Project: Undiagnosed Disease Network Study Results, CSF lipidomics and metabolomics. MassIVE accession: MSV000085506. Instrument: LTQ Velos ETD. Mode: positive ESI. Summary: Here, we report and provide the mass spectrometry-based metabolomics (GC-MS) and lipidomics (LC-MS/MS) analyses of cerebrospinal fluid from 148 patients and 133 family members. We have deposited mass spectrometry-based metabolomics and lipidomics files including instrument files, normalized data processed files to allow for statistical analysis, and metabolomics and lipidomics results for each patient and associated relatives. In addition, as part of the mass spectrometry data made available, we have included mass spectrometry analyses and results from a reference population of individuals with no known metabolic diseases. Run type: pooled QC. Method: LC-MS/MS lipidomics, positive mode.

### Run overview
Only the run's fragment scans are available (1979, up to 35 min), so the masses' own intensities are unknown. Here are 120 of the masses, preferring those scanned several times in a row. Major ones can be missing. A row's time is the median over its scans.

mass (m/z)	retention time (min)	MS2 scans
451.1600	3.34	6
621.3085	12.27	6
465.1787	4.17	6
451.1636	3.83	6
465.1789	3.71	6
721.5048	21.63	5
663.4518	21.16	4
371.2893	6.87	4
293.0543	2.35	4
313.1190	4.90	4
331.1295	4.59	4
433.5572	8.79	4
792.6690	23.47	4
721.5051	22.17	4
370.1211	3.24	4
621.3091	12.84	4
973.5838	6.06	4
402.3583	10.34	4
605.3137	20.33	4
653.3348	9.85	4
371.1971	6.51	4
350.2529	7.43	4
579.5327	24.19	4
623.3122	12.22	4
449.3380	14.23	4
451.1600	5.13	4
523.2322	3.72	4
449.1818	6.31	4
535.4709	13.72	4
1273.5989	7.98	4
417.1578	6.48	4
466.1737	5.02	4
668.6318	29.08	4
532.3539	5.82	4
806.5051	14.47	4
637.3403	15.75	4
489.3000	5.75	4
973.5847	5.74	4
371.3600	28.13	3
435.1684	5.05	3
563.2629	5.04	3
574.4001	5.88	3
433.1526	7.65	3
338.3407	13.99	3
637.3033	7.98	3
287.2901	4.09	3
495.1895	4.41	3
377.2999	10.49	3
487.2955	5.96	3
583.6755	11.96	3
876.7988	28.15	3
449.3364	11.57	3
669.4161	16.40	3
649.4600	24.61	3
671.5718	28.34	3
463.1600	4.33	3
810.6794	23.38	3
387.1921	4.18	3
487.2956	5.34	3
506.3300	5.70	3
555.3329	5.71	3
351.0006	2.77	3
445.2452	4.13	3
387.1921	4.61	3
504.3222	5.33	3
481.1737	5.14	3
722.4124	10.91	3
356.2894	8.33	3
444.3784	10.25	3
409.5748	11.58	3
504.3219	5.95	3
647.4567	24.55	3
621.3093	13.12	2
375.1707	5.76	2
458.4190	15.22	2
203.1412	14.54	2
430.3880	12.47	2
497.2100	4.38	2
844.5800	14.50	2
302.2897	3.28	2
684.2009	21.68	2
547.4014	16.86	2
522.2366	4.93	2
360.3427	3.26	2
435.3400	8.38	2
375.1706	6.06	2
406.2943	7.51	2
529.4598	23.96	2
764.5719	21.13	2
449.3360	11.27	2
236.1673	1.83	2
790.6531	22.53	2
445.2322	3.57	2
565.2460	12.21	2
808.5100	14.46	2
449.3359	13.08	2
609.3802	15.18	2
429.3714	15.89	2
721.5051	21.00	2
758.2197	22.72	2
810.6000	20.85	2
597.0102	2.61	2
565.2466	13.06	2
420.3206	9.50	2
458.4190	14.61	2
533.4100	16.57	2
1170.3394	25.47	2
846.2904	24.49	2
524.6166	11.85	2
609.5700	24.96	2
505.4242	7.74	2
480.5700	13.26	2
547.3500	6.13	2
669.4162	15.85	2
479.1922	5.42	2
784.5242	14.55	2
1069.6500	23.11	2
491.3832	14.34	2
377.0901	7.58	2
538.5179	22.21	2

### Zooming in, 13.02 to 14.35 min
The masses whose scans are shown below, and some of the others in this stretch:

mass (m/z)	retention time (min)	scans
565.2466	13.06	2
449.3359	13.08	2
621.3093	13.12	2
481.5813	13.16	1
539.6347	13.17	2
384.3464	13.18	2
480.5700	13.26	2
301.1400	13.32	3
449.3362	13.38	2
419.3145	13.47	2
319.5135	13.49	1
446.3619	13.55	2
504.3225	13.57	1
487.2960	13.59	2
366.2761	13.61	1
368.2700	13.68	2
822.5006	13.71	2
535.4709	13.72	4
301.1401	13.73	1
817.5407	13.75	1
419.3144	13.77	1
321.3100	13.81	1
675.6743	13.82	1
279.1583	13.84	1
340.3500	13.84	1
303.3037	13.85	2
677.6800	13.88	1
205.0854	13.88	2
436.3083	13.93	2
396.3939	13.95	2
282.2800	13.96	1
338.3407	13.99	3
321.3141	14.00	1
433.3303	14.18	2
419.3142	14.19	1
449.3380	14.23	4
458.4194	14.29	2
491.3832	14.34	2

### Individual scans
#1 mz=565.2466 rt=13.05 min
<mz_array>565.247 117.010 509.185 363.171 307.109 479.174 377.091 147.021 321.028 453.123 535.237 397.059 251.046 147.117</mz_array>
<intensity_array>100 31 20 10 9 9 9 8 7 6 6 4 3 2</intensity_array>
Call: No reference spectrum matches. Formula candidates: C29H43O7P2+ 0.14. Precursor loses CH2O to 535.237, C4H8 to 509.185. Low-mass fragments fit 147.117 C11H15+.

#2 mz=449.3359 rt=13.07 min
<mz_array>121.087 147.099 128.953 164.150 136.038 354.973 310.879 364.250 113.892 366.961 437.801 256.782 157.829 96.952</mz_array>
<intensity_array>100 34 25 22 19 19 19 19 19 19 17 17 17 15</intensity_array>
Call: Best ion formula, uncertain: C26H45N2O4+. This scan alone may not settle the call.

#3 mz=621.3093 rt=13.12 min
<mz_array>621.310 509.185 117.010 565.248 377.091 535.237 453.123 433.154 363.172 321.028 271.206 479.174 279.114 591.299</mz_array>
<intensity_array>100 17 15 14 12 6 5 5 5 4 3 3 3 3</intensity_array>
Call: Tentatively CC(C)(C)c1ccc(OP2OCC3(CO2)COP(=O)(Oc2ccc(C(C)(C)C)cc2C(C)(C)C)OC3)c(C(C)(C)C)c1 (C33H50O7P2, [M+H]+). (p = 0.55).
Annotated peaks:
- m/z 271.206 C19H27O+
- m/z 279.114 C15H20O3P+
- m/z 321.028 C11H15O7P2+
- m/z 363.172 C20H28O4P+
- m/z 377.091 C15H23O7P2+
- m/z 433.154 C19H31O7P2+
- m/z 453.123 C21H27O7P2+
- m/z 479.174 C24H33O6P2+
- m/z 509.185 C25H35O7P2+
- m/z 535.237 C28H41O6P2+ loss of C5H10O
- m/z 565.248 C29H43O7P2+ loss of C4H8
- m/z 591.299 C32H49O6P2+ loss of CH2O
- m/z 621.310 C33H51O7P2+ (precursor)
Structure candidates for C33H50O7P2 [M+H]+, most likely first:
- CC(C)(C)c1ccc(OP2OCC3(CO2)COP(=O)(Oc2ccc(C(C)(C)C)cc2C(C)(C)C)OC3)c(C(C)(C)C)c1 0.55
- not listed 0.45

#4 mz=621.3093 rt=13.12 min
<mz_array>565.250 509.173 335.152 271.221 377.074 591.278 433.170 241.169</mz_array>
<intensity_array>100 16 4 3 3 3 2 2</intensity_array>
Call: Ion formula C33H51O7P2+; adduct and structure open. This scan alone may not settle the call.

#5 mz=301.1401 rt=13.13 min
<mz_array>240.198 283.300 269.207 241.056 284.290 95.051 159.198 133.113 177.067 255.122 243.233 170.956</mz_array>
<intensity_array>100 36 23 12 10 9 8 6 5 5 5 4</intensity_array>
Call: Ion formula C16H22NaO4+; adduct and structure open. Another ion of the same compound would help confirm this.

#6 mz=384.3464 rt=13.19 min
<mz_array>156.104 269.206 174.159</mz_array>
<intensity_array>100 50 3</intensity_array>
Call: Ion formula C23H46NO3+; adduct and structure open. Much of the strong signal is not assigned to this ion.

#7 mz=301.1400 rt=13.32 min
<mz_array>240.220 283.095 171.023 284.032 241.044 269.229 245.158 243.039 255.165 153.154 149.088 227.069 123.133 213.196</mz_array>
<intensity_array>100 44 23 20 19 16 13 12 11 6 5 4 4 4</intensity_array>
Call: Ion formula C16H22NaO4+; adduct and structure open. Another ion of the same compound would help confirm this.

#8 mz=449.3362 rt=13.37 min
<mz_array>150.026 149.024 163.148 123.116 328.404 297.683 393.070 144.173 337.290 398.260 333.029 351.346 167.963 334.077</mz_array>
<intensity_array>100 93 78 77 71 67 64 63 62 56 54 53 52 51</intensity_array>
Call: Best ion formula, uncertain: C26H45N2O4+. This scan alone may not settle the call.

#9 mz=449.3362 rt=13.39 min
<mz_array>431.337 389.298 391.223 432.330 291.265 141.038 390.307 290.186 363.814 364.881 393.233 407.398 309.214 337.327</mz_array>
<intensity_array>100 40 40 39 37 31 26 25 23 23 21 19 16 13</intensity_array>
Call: Best ion formula, uncertain: C26H45N2O4+. This scan alone may not settle the call. Much of the strong signal is not assigned to this ion.

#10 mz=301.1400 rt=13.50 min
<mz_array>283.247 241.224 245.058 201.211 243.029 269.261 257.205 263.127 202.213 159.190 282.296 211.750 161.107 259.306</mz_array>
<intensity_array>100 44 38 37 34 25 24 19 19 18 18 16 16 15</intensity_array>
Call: Best ion formula, uncertain: C16H22NaO4+.

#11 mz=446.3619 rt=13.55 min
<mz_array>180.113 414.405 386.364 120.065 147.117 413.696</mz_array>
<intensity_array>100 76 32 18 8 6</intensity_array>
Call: Best ion formula, uncertain: C28H48NO3+.

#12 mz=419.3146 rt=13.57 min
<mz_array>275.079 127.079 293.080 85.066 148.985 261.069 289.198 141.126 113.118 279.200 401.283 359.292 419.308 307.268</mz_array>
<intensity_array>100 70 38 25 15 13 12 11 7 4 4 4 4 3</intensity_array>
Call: Ion formula C26H43O4+; adduct and structure open. This scan alone may not settle the call. Much of the strong signal is not assigned to this ion.

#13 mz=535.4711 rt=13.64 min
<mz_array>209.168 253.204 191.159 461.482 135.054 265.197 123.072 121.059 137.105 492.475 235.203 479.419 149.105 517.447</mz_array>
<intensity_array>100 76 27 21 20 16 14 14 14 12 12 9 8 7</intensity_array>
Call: Ion formula C34H63O4+; adduct and structure open. This scan alone may not settle the call.

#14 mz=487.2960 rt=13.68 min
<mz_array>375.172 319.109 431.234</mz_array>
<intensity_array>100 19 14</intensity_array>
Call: Tentatively CC(C)(C)c1cc2c(c(C(C)(C)C)c1)OP(=O)(O)Oc1c(cc(C(C)(C)C)cc1C(C)(C)C)C2 (C29H43O4P, [M+H]+). (p = 0.54). Class: Organic phosphoric acids and derivatives.
Annotated peaks:
- m/z 319.109 C17H20O4P+
- m/z 375.172 C21H28O4P+
- m/z 431.234 C25H36O4P+ loss of C4H8
Structure candidates for C29H43O4P [M+H]+, most likely first:
- CC(C)(C)c1cc2c(c(C(C)(C)C)c1)OP(=O)(O)Oc1c(cc(C(C)(C)C)cc1C(C)(C)C)C2 0.54
- CC(C)(C)c1ccc2c(C(C)(C)C)c1Cc1c(C(C)(C)C)ccc(c1C(C)(C)C)OP(=O)(O)O2 0.04
- COP1(=O)Oc2c(cc(C(C)(C)C)cc2C(C)(C)C)-c2cc(C(C)(C)C)cc(C(C)(C)C)c2O1 0.04
- CC(C)(C)c1cc2c(c(C(C)(C)C)c1)Cc1c(cc(C(C)(C)C)cc1C(C)(C)C)OP(=O)(O)O2 0.04
- not listed 0.34

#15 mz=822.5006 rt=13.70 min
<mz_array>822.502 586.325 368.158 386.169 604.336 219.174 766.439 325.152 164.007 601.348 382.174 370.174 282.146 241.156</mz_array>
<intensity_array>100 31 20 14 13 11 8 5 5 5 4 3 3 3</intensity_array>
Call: Likely formula C48H69N3O7 ([M+Na]+, ion C48H69N3NaO7+). (p = 0.89).
Annotated peaks:
- m/z 164.007 C4H3N3NaO3+
- m/z 219.174 C15H23O+
- m/z 241.156 C15H22NaO+
- m/z 282.146 C16H21NNaO2+
- m/z 325.152 C17H22N2NaO3+
- m/z 368.158 C18H23N3NaO4+
- m/z 370.174 C18H25N3NaO4+
- m/z 382.174 C19H25N3NaO4+
- m/z 386.169 C18H25N3NaO5+
- m/z 601.348 C36H50NaO6+
- m/z 766.439 C44H61N3NaO7+ loss of C4H8
- m/z 822.502 C48H69N3NaO7+ (precursor)
Structure candidates for C48H69N3O7 [M+Na]+, most likely first:
- CC(C)(C)c1cc(Cn2c(=O)n(Cc3cc(C(C)(C)C)c(O)c(C(C)(C)C)c3)c(=O)n(Cc3cc(C(C)(C)C)c(O)c(C(C)(C)CO)c3)c2=O)cc(C(C)(C)C)c1O (in silico) 0.07
- CC(C)(C)c1cc(Cn2c(=O)n(Cc3cc(C(C)(C)C)c(O)c(C(C)(C)C)c3)c(=O)n(C(O)c3cc(C(C)(C)C)c(O)c(C(C)(C)C)c3)c2=O)cc(C(C)(C)C)c1O (in silico) 0.04
- CC(C)(C)c1cc(Cn2c(=O)n(Cc3cc(C(C)(C)C)c(O)c(C(C)(C)C)c3)c(=O)n(Cc3cc(C(C)(C)C)c(O)c(C(C)(C)C)c3O)c2=O)cc(C(C)(C)C)c1O (in silico) 0.04
- not listed 0.85

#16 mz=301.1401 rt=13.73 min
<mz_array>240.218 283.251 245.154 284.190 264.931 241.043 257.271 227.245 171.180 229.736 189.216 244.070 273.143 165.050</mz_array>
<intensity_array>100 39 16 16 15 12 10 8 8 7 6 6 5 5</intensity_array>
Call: Ion formula C16H22NaO4+; adduct and structure open. Another ion of the same compound would help confirm this.

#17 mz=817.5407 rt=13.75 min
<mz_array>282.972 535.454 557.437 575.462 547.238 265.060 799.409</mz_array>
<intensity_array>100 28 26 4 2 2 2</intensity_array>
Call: Best ion formula, uncertain: C48H73N4O7+. Another ion of the same compound would help confirm this. Much of the strong signal is not assigned to this ion.

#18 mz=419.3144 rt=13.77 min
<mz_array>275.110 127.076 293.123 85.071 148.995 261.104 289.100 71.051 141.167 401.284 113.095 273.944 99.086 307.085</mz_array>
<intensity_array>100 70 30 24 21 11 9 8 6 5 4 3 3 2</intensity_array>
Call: Ion formula C26H43O4+; adduct and structure open. This scan alone may not settle the call. Much of the strong signal is not assigned to this ion.

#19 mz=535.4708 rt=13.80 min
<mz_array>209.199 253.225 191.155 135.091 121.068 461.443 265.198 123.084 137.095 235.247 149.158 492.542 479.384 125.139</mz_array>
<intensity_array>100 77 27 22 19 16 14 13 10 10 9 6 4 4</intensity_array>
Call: Ion formula C34H63O4+; adduct and structure open. This scan alone may not settle the call.

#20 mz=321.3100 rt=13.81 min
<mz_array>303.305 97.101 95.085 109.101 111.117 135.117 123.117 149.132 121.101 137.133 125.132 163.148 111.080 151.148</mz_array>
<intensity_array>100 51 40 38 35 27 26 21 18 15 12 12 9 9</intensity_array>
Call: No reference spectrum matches. Formula: undetermined. Low-mass fragments fit 121.101 C9H13+, 111.117 C8H15+, 111.080 C7H11O+, 109.101 C8H13+, 97.101 C7H13+, 95.085 C7H11+.

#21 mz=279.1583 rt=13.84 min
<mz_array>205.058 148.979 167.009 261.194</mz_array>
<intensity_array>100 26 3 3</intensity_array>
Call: Best ion formula, uncertain: C16H23O4+. Much of the strong signal is not assigned to this ion.

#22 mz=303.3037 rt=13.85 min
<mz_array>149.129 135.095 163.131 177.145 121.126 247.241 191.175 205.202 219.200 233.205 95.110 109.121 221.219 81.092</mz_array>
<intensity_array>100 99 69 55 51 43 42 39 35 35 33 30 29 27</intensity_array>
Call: Ion formula C22H39+; adduct and structure open. This scan alone may not settle the call. Much of the strong signal is not assigned to this ion.

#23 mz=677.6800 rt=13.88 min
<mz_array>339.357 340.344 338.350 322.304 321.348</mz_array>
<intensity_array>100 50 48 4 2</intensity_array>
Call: Best ion formula, uncertain: C44H87N2O2+. What was isolated is the M+2 isotope of that ion.

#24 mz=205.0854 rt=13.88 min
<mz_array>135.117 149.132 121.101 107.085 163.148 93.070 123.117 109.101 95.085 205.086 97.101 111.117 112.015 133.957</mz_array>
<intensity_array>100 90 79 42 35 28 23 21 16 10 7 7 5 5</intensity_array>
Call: Ion formula C12H13O3+; adduct and structure open.

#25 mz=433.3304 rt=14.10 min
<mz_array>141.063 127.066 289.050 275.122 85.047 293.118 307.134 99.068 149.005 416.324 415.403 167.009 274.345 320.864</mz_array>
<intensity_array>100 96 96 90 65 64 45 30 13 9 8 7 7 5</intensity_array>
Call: Ion formula C27H45O4+; adduct and structure open. This scan alone may not settle the call. Much of the strong signal is not assigned to this ion.

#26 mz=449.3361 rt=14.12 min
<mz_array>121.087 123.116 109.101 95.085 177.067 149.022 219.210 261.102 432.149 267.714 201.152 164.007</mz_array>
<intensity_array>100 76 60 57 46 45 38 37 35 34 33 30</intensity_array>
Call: Best ion formula, uncertain: C26H45N2O4+. This scan alone may not settle the call.

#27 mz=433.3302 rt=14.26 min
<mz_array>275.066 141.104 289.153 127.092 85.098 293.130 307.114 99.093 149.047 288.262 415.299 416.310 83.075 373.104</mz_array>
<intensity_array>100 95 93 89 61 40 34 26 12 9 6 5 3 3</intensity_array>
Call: Best ion formula, uncertain: C27H45O4+. This scan alone may not settle the call. Much of the strong signal is not assigned to this ion.

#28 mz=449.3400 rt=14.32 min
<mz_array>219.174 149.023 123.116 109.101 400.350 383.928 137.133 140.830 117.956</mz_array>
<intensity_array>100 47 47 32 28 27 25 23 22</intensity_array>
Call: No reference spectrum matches. Formula: undetermined. Low-mass fragments fit 137.133 C10H17+, 123.116 C9H15+, 109.101 C8H13+.

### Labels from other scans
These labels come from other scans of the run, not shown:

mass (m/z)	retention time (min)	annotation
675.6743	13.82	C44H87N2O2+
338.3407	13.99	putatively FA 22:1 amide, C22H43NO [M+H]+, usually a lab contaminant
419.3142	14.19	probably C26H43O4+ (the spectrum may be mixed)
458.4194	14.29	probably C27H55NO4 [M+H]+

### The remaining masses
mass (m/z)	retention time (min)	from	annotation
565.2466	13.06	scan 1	not assigned
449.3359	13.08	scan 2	tentatively C26H45N2O4+
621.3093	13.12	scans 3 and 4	tentatively CC(C)(C)c1ccc(OP2OCC3(CO2)COP(=O)(Oc2ccc(C(C)(C)C)cc2C(C)(C)C)OC3)c(C(C)(C)C)c1, C33H50O7P2 [M+H]+, usually a lab contaminant
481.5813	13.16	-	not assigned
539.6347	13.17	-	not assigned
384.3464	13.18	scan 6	probably C23H46NO3+ (the spectrum may be mixed)
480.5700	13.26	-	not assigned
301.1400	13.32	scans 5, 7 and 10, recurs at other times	probably C16H22NaO4+ (perhaps background, or a peak's tail)
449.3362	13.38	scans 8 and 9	tentatively C26H45N2O4+
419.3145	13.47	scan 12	probably C26H43O4+ (the spectrum may be mixed)
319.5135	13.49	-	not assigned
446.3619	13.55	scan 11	tentatively C28H48NO3+
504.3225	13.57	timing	probably [M+NH4]+ of the molecule that gives 487.2960 (C29H43O4P), usually a lab contaminant
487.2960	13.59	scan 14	tentatively CC(C)(C)c1cc2c(c(C(C)(C)C)c1)OP(=O)(O)Oc1c(cc(C(C)(C)C)cc1C(C)(C)C)C2, C29H43O4P [M+H]+, usually a lab contaminant
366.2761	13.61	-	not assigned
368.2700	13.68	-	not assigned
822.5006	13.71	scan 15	probably C48H69N3O7 [M+Na]+
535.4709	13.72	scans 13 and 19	probably C34H63O4+
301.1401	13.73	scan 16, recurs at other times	probably C16H22NaO4+ (perhaps background, or a peak's tail)
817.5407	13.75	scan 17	tentatively C48H73N4O7+ (the spectrum may be mixed)
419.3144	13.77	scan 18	probably C26H43O4+ (the spectrum may be mixed)
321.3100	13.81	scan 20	not assigned
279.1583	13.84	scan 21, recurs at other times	tentatively C16H23O4+ (the spectrum may be mixed) (perhaps background, or a peak's tail)
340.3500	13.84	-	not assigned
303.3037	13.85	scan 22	probably C22H39+ (the spectrum may be mixed)
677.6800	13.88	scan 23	perhaps an isotope peak of C44H87N2O2+
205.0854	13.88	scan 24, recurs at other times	probably C12H13O3+ (perhaps background, or a peak's tail)
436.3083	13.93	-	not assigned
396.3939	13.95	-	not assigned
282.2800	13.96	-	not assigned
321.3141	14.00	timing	probably [M+H-NH3]+ of the molecule that gives 338.3407 (putatively FA 22:1 amide), usually a lab contaminant
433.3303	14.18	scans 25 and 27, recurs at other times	probably C27H45O4+ (the spectrum may be mixed) (perhaps background, or a peak's tail)
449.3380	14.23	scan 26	tentatively C26H45N2O4+
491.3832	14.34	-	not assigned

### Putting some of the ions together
- At 13.59 min, 2 masses probably come from one molecule, tentatively CC(C)(C)c1cc2c(c(C(C)(C)C)c1)OP(=O)(O)Oc1c(cc(C(C)(C)C)cc1C(C)(C)C)C2 (C29H43O4P), usually a lab contaminant: 487.2960 [M+H]+ and 504.3225 [M+NH4]+.
- At 13.99 min, 2 masses probably come from one molecule, putatively FA 22:1 amide (C22H43NO), usually a lab contaminant: 338.3407 [M+H]+ and 321.3141 [M+H-NH3]+.